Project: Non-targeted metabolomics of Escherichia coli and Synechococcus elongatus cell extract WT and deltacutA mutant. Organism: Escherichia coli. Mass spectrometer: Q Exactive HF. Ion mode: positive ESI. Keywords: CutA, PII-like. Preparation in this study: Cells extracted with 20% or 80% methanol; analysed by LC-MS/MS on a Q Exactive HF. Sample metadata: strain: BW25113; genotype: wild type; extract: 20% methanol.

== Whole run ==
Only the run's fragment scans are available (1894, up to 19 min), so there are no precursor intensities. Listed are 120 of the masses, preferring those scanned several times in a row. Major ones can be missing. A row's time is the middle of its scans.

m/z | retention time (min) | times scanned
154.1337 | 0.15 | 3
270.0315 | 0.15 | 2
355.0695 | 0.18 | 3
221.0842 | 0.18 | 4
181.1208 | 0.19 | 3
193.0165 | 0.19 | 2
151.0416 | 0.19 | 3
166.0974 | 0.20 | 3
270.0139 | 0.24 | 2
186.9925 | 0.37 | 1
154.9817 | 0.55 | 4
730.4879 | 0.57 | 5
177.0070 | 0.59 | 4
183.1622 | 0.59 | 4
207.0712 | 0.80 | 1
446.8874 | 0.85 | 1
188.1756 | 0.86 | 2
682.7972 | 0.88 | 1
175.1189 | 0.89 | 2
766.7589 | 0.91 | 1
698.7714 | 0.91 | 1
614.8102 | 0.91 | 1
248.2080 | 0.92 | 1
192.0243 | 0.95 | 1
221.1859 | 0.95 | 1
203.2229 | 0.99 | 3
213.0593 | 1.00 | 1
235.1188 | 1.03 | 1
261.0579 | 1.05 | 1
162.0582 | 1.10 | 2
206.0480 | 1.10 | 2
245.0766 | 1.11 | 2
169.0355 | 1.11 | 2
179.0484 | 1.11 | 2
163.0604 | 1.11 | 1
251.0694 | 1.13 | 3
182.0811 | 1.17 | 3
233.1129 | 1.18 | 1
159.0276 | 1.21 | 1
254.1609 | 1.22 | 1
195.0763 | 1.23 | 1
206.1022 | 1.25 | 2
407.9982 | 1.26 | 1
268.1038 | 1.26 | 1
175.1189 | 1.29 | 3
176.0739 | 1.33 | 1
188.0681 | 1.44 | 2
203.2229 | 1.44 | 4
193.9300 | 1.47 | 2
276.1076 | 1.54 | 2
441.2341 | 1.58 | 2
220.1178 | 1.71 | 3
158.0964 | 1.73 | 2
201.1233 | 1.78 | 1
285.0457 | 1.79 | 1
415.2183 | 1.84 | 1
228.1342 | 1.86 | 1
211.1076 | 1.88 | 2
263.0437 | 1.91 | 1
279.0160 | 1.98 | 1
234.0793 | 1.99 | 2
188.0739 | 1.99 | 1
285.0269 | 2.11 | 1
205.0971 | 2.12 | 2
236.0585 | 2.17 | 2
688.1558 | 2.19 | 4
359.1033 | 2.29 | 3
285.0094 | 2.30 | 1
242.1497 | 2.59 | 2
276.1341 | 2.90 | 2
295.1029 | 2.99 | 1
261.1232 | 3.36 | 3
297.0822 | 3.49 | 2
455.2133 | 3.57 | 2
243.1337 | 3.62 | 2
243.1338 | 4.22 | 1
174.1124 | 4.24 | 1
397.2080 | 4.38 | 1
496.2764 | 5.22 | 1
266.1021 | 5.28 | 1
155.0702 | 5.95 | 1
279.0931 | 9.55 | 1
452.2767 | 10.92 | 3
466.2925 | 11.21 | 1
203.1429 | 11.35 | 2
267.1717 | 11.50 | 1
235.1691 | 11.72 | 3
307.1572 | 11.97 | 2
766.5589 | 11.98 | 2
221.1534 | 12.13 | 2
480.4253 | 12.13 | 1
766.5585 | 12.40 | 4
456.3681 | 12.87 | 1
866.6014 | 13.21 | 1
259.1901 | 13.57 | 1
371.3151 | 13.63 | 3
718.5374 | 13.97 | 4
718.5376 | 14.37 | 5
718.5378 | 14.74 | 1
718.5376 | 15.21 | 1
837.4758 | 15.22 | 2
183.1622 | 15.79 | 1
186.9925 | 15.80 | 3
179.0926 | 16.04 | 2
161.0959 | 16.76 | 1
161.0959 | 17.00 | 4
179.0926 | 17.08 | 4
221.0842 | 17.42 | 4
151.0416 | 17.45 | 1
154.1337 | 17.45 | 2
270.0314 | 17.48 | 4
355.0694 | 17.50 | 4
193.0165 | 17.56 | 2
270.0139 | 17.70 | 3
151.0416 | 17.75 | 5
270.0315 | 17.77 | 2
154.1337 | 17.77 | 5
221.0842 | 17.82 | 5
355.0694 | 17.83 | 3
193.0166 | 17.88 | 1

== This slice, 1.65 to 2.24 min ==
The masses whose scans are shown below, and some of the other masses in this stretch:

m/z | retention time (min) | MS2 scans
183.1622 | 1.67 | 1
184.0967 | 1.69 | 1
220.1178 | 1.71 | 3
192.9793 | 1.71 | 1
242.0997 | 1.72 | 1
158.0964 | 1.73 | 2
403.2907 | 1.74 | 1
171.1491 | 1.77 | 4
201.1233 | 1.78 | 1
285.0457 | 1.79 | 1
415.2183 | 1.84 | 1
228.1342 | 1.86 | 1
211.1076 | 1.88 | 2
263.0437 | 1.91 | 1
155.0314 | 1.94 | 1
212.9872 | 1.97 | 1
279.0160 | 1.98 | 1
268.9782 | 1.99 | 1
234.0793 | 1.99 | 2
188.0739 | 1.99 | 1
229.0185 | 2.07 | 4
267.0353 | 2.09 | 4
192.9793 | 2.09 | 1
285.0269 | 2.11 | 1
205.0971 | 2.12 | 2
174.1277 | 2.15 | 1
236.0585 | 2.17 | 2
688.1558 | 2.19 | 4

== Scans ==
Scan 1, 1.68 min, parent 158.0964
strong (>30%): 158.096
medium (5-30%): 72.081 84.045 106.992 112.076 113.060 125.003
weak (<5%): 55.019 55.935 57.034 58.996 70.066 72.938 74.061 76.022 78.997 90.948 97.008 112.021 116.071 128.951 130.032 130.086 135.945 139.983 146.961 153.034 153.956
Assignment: No confident match or formula.

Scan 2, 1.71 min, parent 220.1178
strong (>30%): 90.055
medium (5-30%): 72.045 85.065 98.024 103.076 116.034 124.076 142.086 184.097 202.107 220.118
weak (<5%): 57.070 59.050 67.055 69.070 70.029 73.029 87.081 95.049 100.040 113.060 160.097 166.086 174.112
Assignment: Putatively pantothenic acid (C9H17NO5, [M+H]+): CC(C)(CO)C(O)C(=O)NCCC(=O)O.
Annotated peaks:
  220.118 precursor
  202.107 C9H16NO4+
  184.097 C9H14NO3+
  174.112 C8H16NO3+
  166.086 C9H12NO2+
  160.097 C7H14NO3+ (piece *CNC(=O)C(O)C(C)(C)CO)
  142.086 C7H12NO2+
  124.076 C7H10NO+
  116.034 C4H6NO3+ (piece *C(=O)NCCC(=O)O)
  113.060 C6H9O2+
  103.076 C5H11O2+ (piece *C(O)C(C)(C)CO)
  100.040 C4H6NO2+
  98.024 C4H4NO2+
  95.049 C6H7O+
  90.055 C3H8NO2+
  87.081 C5H11O+
  85.065 C5H9O+
  73.029 C3H5O2+
  72.045 C3H6NO+
  70.029 C3H4NO+
  69.070 C5H9+
  67.055 C5H7+
  59.050 C3H7O+
  57.070 C4H9+

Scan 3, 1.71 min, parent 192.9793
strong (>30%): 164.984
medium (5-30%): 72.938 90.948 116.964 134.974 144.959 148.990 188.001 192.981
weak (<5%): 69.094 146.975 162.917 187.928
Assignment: Likely inorganic or metal-containing ion.

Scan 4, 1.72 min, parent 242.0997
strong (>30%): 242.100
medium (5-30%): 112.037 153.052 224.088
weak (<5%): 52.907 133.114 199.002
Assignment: Comes out with scan 2, and together they fit one molecule, C9H17NO5, as [M+H]+ there and [M+Na]+ here. [M+Na]+ of C9H17NO5, probably pantothenic acid, CC(C)(CO)C(O)C(=O)NCCC(=O)O. This ion alone may not settle the call.
Annotated peaks:
  242.100 precursor
  153.052 C6H10NaO3+
  112.037 C3H7NNaO2+

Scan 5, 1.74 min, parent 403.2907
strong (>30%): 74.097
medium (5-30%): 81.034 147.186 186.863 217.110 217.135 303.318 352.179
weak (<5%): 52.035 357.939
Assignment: Fragments with one fitting formula: 81.034 C5H5O+, 74.097 C4H12N+.

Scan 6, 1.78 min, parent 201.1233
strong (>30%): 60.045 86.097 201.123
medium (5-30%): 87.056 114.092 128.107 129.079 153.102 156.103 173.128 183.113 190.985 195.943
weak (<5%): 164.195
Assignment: C9H17N2O3+; most likely C9H16N2O3 as [M+H]+. No structure assigned. Class: Carboxylic acids and derivatives.
Annotated peaks:
  201.123 precursor
  183.113 C9H15N2O2+
  173.128 C8H17N2O2+
  156.103 C8H14NO2+
  153.102 C8H13N2O+
  128.107 C7H14NO+
  114.092 C6H12NO+
  87.056 C3H7N2O+
  86.097 C5H12N+
  60.045 C2H6NO+

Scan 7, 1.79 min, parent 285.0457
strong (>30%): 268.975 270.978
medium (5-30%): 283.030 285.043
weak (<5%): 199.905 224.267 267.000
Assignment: Likely inorganic or metal-containing ion.

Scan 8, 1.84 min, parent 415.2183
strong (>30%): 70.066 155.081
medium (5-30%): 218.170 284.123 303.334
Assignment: C18H31N4O7+; most likely C18H30N4O7 as [M+H]+. No structure assigned. Class: Polypeptides. This scan alone may not settle the call.
Annotated peaks:
  155.081 C7H11N2O2+
  70.066 C4H8N+
Chance of each structure for C18H30N4O7 [M+H]+:
  CC(C)CC(NC(=O)C(CCC(=O)O)NC(=O)CNC(=O)C1CCCN1)C(=O)O (in silico), p=10%
  CCC(C)C(NC(=O)C(CCC(=O)O)NC(=O)CNC(=O)C1CCCN1)C(=O)O (in silico), p=7%
  none of these, p=83%

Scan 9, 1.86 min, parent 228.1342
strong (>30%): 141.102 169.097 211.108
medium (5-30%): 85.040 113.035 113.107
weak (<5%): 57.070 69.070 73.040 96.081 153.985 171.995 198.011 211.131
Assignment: C10H18N3O3+; most likely C10H17N3O3 as [M+H]+. No structure assigned. Class: Carboxylic acids and derivatives.
Annotated peaks:
  211.108 C10H15N2O3+
  169.097 C8H13N2O2+
  141.102 C7H13N2O+
  113.107 C6H13N2+
  113.035 C4H5N2O2+
  96.081 C6H10N+
  85.040 C3H5N2O+
Chance of each structure for C10H17N3O3 [M+H]+:
  Cordycedipeptide A, CCC(C)C1NC(=O)C(CC(N)=O)NC1=O, p=39%
  CC(C)CC1NC(=O)C(CC(N)=O)NC1=O, p=20%
  none of these, p=41%

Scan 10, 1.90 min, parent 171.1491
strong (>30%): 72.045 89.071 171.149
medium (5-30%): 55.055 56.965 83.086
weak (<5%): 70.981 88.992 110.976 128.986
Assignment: C9H19N2O+; most likely C9H18N2O as [M+H]+. No structure assigned.
Annotated peaks:
  171.149 precursor
  89.071 C3H9N2O+
  83.086 C6H11+
  72.045 C3H6NO+
  55.055 C4H7+
Chance of each structure for C9H18N2O [M+H]+:
  3-Cyclohexyl-1,1-dimethylurea, CN(C)C(=O)NC1CCCCC1, p=28%
  none of these, p=72%

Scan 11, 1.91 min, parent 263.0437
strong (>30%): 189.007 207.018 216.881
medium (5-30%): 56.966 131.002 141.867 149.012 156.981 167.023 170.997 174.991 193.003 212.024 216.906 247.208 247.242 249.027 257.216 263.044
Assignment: Likely metal adduct ion.

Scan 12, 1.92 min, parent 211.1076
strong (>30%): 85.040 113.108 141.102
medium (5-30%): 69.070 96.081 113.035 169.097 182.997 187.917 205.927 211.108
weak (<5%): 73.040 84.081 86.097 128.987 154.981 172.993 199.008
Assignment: Appears at about the same time as scan 9, and the two masses fit one molecule, C10H17N3O3, as [M+H]+ there and [M+H-NH3]+ here. The ion is then C10H15N2O3+.
Annotated peaks:
  211.108 precursor
  169.097 C8H13N2O2+
  141.102 C7H13N2O+
  113.108 C6H13N2+
  113.035 C4H5N2O2+
  96.081 C6H10N+
  85.040 C3H5N2O+
  73.040 C2H5N2O+
  69.070 C5H9+
Chance of each structure for C10H14N2O3 [M+H]+:
  1-acetyl-3-(2-methylpropylidene)piperazine-2,5-dione, CC(=O)N1CC(=O)NC(=CC(C)C)C1=O, p=16%
  none of these, p=84%

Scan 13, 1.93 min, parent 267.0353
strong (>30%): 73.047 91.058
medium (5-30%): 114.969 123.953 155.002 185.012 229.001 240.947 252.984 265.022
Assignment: Likely siloxane background ion. This scan alone may not settle the call.

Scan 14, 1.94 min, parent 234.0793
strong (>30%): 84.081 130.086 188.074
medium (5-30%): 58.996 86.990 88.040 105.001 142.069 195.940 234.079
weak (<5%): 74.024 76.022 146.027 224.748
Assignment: C9H16NO4S+; most likely C9H15NO4S as [M+H]+. No structure assigned. Class: Carboxylic acids and derivatives.
Annotated peaks:
  234.079 precursor
  188.074 C8H14NO2S+
  142.069 C7H12NS+
  130.086 C6H12NO2+
  105.001 C3H5O2S+
  88.040 C3H6NO2+
  86.990 C3H3OS+
  84.081 C5H10N+
  74.024 C2H4NO2+
  58.996 C2H3S+
Chance of each structure for C9H15NO4S [M+H]+:
  CC(C)CC1(C(=O)O)NC(C(=O)O)CS1 (in silico), p=16%
  none of these, p=84%

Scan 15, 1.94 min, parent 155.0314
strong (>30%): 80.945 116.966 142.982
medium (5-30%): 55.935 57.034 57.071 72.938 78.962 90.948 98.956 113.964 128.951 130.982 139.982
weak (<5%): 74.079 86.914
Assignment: Likely inorganic or metal-containing ion.

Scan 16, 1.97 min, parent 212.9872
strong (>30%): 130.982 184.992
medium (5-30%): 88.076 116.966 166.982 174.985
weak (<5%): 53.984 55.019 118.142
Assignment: Mass differences fit CO to 184.992.

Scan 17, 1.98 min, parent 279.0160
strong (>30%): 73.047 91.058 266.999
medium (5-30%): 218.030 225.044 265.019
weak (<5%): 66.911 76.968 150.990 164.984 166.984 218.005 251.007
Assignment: Likely siloxane background ion.

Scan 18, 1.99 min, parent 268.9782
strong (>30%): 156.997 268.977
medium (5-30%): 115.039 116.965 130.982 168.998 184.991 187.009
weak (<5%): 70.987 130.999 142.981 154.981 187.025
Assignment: Likely calcium adduct ion: CaC12H6N2OCl+.

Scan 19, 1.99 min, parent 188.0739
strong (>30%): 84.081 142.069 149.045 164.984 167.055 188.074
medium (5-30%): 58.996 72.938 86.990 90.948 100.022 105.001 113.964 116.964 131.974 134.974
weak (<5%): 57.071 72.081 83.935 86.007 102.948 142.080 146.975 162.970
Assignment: The ion is C8H14NO2S+. May be an in-source fragment. Some main peaks are unassigned, so the spectrum may be mixed.

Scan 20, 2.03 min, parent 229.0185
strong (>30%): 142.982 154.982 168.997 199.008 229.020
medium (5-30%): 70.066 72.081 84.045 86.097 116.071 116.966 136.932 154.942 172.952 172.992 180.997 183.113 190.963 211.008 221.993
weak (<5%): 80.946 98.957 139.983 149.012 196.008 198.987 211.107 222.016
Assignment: Mass differences fit H2O to 211.008, CH2O to 199.008, C2H4O2 to 168.997.

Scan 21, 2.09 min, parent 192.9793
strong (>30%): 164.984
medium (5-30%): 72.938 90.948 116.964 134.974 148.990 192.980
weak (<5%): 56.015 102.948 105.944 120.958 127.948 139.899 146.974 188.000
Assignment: Likely inorganic or metal-containing ion.

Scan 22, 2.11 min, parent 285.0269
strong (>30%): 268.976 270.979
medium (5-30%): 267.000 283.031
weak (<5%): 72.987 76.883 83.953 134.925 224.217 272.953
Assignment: Likely inorganic or metal-containing ion.

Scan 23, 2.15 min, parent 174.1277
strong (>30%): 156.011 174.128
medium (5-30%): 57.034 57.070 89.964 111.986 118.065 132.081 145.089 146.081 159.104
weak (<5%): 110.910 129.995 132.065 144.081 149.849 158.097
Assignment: C12H16N+; most likely C12H15N as [M+H]+. No structure assigned.

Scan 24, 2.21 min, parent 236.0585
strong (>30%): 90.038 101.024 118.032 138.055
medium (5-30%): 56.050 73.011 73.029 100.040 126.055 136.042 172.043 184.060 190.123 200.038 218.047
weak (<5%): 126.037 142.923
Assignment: [M+H]+ of C8H13NO5S; best candidate, uncertain: 2-(3-carboxypropanoylamino)-4-sulfanylbutanoic acid, O=C(O)CCC(=O)NC(CCS)C(=O)O. Class: Carboxylic acids and derivatives.
Annotated peaks:
  218.047 C8H12NO4S+
  200.038 C8H10NO3S+
  184.060 C8H10NO4+
  172.043 C7H10NO2S+
  138.055 C7H8NO2+
  136.042 C4H10NO2S+
  126.055 C6H8NO2+
  118.032 C4H8NOS+
  101.024 C4H5O3+
  100.040 C4H6NO2+
  90.038 C3H8NS+
  73.029 C3H5O2+
  73.011 C3H5S+
  56.050 C3H6N+
Chance of each structure for C8H13NO5S [M+H]+:
  2-(3-carboxypropanoylamino)-4-sulfanylbutanoic acid, O=C(O)CCC(=O)NC(CCS)C(=O)O, p=57%
  none of these, p=43%

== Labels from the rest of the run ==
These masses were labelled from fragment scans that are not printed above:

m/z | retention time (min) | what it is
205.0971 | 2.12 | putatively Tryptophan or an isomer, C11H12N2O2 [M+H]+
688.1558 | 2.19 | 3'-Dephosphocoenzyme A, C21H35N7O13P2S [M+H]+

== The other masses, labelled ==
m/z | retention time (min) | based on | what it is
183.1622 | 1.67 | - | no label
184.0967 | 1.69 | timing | probably [M+H-2H2O]+ of the molecule that gives 220.1178 (putatively pantothenic acid)
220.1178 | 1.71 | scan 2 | putatively pantothenic acid, C9H17NO5 [M+H]+
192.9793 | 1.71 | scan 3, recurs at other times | probably an inorganic or metal-containing ion (perhaps background, or a peak's tail)
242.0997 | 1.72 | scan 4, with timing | probably [M+Na]+ of the molecule that gives 220.1178 (putatively pantothenic acid)
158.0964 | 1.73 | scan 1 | no label
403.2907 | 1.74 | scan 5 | no label
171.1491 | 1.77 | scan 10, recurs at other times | probably C9H18N2O [M+H]+ (perhaps background, or a peak's tail)
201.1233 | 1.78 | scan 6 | probably C9H16N2O3 [M+H]+
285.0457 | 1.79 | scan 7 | probably an inorganic or metal-containing ion
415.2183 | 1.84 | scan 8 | probably C18H30N4O7 [M+H]+
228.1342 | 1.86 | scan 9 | probably C10H17N3O3 [M+H]+
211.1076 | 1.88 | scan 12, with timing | probably [M+H-NH3]+ of the molecule that gives 228.1342 (C10H17N3O3)
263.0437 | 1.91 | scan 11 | probably a metal adduct ion
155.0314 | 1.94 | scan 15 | probably an inorganic or metal-containing ion
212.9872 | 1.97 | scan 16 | no label
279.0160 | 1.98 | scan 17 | probably a siloxane background ion
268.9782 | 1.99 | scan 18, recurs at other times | probably a calcium adduct ion (perhaps background, or a peak's tail)
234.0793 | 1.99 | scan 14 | probably C9H15NO4S [M+H]+
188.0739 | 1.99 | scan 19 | probably C8H14NO2S+ (the spectrum may be mixed)
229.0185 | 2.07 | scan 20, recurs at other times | no label (perhaps background, or a peak's tail)
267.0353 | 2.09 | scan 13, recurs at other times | probably a siloxane background ion (perhaps background, or a peak's tail)
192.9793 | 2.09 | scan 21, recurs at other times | probably an inorganic or metal-containing ion (perhaps background, or a peak's tail)
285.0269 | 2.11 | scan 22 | probably an inorganic or metal-containing ion
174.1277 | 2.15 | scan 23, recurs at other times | probably C12H15N [M+H]+ (perhaps background, or a peak's tail)
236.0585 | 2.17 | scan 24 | tentatively 2-(3-carboxypropanoylamino)-4-sulfanylbutanoic acid, C8H13NO5S [M+H]+

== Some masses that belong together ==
- At 1.71 min, 3 masses probably come from one molecule, putatively pantothenic acid (C9H17NO5): 220.1178 [M+H]+, 242.0997 [M+Na]+ and 184.0967 [M+H-2H2O]+.
- At 1.86 min, 2 masses probably come from one molecule, C10H17N3O3: 228.1342 [M+H]+ and 211.1076 [M+H-NH3]+.